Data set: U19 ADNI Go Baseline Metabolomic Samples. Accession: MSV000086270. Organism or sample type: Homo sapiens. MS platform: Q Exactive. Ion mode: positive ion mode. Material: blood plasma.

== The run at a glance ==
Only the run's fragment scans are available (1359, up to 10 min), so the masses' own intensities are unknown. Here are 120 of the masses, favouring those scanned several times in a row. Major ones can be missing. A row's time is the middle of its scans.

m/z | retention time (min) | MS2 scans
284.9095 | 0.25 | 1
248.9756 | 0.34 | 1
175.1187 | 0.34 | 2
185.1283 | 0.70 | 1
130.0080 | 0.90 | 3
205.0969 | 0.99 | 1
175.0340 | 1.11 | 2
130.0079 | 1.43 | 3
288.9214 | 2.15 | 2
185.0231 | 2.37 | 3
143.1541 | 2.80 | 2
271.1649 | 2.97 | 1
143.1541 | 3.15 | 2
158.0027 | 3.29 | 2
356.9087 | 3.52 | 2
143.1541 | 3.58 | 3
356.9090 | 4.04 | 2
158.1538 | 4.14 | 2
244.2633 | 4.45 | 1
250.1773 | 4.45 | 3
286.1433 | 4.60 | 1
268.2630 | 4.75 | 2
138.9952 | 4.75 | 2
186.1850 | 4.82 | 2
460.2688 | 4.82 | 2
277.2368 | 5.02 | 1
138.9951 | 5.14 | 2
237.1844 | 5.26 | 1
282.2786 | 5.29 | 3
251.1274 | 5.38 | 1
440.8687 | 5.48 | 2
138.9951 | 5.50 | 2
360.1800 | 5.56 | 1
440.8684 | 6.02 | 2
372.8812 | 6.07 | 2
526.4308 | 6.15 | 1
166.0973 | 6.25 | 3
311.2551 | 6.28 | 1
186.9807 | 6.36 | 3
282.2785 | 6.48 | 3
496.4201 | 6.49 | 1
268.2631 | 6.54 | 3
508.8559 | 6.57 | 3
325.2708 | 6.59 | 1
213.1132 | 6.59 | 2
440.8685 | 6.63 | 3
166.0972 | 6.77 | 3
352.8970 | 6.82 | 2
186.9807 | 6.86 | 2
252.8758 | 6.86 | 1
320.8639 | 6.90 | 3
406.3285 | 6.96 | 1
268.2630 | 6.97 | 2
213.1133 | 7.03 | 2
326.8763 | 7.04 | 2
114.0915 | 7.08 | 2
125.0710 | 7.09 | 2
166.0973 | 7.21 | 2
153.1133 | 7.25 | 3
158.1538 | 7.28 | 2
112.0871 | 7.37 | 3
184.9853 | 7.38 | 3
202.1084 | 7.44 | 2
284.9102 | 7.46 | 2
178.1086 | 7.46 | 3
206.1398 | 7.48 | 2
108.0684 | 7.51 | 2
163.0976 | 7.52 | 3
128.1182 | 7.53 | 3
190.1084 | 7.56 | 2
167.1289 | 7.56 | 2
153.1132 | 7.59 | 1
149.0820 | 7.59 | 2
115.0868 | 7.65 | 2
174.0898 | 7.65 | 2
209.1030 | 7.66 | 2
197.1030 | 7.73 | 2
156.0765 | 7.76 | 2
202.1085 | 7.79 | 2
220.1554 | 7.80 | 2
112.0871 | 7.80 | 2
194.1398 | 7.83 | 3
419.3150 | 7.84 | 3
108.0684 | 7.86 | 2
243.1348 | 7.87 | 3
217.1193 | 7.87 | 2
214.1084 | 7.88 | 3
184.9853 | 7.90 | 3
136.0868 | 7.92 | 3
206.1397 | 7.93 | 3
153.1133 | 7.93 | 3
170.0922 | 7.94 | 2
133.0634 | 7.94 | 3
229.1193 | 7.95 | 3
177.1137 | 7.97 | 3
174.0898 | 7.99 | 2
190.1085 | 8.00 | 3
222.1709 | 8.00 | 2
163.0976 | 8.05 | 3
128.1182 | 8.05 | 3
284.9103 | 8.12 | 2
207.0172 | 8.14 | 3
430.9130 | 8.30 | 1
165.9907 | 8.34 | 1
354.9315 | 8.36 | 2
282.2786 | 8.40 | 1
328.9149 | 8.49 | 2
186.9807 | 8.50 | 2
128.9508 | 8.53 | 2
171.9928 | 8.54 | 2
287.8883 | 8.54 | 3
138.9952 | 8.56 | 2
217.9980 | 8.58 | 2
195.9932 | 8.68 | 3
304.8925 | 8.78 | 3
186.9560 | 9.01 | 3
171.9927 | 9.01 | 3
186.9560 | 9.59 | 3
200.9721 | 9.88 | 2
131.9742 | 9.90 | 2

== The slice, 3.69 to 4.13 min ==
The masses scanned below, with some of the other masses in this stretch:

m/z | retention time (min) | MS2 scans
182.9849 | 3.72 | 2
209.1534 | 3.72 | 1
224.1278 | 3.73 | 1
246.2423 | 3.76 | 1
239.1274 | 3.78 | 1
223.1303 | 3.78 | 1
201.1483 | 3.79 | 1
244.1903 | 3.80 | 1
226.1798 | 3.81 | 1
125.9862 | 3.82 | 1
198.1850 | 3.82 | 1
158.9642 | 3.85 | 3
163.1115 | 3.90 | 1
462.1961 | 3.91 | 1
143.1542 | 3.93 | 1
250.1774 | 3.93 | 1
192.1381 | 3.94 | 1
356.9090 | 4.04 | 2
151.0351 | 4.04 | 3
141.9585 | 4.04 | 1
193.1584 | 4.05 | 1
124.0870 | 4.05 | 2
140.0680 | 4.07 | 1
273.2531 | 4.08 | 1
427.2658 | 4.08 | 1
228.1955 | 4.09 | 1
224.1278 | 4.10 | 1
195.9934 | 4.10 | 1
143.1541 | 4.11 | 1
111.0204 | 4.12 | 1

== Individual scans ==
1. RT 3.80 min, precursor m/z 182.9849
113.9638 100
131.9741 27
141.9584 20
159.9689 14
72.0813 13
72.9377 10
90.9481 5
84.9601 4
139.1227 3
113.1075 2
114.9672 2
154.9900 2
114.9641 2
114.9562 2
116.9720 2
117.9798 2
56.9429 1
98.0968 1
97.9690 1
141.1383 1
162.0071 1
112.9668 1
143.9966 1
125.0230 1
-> Reads as inorganic or metal-containing ion.

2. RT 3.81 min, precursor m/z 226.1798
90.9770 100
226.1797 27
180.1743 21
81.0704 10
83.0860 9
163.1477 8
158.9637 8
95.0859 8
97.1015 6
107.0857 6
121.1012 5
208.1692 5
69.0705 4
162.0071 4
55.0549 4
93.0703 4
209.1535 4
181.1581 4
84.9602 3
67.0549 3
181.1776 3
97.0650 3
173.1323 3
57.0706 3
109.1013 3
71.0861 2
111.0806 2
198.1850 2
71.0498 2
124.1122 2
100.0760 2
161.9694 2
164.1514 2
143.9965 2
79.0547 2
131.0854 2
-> Tentative composition C13H24NO2+. Some main peaks are unassigned, so the spectrum may be mixed.

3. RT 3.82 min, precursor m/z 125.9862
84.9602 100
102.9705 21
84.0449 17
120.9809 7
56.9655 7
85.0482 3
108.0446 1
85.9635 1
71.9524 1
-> Probably not a sample metabolite as such: calcium adduct ion, CaC3H4NO2+.

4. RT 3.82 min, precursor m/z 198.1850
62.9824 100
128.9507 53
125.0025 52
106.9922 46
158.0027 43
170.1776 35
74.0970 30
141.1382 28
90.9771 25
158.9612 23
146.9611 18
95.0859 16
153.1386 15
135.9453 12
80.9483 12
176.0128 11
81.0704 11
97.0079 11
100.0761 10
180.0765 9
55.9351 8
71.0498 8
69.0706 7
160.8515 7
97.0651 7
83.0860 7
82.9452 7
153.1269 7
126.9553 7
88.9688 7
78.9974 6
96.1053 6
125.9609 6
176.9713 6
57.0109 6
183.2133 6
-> Ion formula C12H24NO+; adduct and structure open. This scan alone may not settle the call. Some main peaks are unassigned, so the spectrum may be mixed.

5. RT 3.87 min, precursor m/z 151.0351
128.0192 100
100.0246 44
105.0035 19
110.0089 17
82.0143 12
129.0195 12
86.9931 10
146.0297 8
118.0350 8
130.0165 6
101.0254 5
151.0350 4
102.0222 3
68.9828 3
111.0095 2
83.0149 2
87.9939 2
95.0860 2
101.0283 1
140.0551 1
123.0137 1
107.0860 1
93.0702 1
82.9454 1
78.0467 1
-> Probably not a sample metabolite as such: magnesium adduct ion, MgC5H7N2O2+.

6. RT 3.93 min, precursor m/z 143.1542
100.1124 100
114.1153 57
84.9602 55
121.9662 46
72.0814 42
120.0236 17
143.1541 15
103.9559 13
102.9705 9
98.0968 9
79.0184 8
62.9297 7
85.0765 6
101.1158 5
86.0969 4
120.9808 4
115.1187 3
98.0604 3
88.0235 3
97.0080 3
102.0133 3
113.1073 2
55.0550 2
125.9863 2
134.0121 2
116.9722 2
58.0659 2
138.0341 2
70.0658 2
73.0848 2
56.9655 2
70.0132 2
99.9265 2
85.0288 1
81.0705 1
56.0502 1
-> C8H19N2+; most likely C8H18N2 as [M+H]+. No structure assigned.
Peak formulas, by exact mass: 72.0814 C4H10N+ (loss of C4H9N) | 85.0765 C4H9N2+ (loss of C4H10) | 98.0968 C6H12N+ (loss of C2H7N) | 100.1124 C6H14N+ (loss of C2H5N) | 143.1541 C8H19N2+ precursor

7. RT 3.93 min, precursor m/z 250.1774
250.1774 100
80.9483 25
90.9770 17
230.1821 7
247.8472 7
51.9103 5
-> Ion formula C13H25NNaO2+; adduct and structure open. Another ion of the same compound would help confirm this.

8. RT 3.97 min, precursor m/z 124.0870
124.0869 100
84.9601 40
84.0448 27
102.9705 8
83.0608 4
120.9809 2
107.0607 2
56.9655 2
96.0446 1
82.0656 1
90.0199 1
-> Tentative composition C6H10N3+. This spectrum alone may not be enough to confirm it.

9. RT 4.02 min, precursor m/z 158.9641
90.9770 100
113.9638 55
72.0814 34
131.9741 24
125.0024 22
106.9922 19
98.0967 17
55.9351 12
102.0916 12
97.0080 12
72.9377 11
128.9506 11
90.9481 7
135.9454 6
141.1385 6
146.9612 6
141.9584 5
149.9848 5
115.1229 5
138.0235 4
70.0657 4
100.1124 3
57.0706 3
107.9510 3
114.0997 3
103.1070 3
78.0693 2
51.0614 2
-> Reads as salt cluster ion. This scan alone may not settle the call.

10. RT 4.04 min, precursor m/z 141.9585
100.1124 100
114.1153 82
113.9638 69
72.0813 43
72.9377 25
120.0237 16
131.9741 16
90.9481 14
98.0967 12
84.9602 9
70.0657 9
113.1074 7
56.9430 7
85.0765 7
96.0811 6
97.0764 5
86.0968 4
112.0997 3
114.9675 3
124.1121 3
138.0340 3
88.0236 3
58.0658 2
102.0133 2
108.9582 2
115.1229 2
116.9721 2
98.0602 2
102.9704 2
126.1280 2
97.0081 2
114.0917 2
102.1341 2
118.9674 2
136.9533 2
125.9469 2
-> Reads as inorganic or metal-containing ion.

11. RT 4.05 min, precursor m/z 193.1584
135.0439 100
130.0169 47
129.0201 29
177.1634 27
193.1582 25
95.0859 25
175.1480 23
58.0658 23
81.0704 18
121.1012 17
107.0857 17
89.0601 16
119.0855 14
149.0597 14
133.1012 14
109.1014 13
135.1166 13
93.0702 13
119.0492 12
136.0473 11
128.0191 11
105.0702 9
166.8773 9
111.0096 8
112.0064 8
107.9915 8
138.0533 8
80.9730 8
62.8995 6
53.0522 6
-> Ion formula C13H21O+; adduct and structure open. May be an in-source fragment. Some main peaks are unassigned, so the spectrum may be mixed.

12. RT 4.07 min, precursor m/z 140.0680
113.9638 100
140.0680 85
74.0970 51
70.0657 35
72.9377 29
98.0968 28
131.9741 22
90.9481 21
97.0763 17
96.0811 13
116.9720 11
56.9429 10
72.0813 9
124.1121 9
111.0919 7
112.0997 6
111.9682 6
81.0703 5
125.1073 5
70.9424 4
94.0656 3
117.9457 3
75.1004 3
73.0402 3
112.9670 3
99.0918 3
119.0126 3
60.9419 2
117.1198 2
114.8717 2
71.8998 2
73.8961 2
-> Unknown.

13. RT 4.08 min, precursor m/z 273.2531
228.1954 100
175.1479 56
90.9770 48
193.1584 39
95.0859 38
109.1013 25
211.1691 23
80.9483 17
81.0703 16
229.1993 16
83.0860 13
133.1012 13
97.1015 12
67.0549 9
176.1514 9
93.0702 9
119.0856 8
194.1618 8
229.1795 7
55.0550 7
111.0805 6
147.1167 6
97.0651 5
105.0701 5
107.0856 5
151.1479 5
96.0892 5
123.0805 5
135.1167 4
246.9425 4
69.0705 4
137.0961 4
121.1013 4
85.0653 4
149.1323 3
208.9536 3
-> Mass differences fit C2H7N to 228.1954. Fragments with one fitting formula: 97.1015 C7H13+, 83.0860 C6H11+.

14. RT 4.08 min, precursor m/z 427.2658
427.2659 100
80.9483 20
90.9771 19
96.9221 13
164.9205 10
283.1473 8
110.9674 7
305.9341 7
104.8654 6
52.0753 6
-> Ion formula C21H40NaO7+; adduct and structure open. Another ion of the same compound would help confirm this.

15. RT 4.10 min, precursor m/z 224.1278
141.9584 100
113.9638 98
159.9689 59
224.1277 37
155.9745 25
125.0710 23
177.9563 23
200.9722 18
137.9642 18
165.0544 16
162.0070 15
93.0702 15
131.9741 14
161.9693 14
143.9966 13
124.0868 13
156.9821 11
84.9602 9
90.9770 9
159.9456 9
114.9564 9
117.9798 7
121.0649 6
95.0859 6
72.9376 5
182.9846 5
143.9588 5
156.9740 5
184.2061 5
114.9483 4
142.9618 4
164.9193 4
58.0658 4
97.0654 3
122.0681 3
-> Tentative composition C12H18NO3+. This scan alone may not settle the call. Some main peaks are unassigned, so the spectrum may be mixed.

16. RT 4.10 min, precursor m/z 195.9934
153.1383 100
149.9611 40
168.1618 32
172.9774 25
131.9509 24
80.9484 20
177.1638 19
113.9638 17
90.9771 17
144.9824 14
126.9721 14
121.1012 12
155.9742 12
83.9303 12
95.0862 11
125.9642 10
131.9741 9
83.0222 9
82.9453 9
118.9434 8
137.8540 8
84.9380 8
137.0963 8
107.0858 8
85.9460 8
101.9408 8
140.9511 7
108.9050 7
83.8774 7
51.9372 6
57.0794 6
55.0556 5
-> Reads as inorganic or metal-containing ion.

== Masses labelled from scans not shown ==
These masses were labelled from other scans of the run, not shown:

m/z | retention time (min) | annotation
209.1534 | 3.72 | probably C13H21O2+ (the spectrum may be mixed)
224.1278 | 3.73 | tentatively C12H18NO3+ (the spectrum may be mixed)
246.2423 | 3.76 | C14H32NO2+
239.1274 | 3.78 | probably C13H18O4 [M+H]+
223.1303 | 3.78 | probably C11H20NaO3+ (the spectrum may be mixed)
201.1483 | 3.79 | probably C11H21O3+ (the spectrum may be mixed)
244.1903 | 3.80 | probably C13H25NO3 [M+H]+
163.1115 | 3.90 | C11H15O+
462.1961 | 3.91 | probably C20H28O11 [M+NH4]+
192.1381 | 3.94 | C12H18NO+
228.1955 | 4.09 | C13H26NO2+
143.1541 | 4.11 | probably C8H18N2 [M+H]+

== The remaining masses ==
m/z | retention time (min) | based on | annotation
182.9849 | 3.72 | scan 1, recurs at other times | probably an inorganic or metal-containing ion (perhaps background, or a peak's tail)
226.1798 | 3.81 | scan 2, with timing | probably [M+H-H2O]+ of the molecule that gives 244.1903 (C13H25NO3)
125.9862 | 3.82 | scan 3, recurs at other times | probably a calcium adduct ion (perhaps background, or a peak's tail)
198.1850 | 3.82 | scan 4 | probably C12H24NO+ (the spectrum may be mixed)
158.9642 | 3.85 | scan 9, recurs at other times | probably a salt cluster ion (perhaps background, or a peak's tail)
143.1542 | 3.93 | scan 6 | probably C8H18N2 [M+H]+
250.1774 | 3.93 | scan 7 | probably C13H25NNaO2+
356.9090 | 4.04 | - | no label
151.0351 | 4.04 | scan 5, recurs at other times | probably a magnesium adduct ion (perhaps background, or a peak's tail)
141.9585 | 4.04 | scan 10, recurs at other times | probably an inorganic or metal-containing ion (perhaps background, or a peak's tail)
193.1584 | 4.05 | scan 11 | probably C13H21O+ (the spectrum may be mixed)
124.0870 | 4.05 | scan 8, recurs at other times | tentatively C6H10N3+ (perhaps background, or a peak's tail)
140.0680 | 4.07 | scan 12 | no label
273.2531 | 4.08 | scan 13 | no label
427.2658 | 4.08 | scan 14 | probably C21H40NaO7+
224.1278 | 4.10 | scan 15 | tentatively C12H18NO3+ (the spectrum may be mixed)
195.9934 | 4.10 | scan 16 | probably an inorganic or metal-containing ion
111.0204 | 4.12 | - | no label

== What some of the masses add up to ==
- At 3.80 min, 2 masses probably come from one molecule, C13H25NO3: 244.1903 [M+H]+ and 226.1798 [M+H-H2O]+.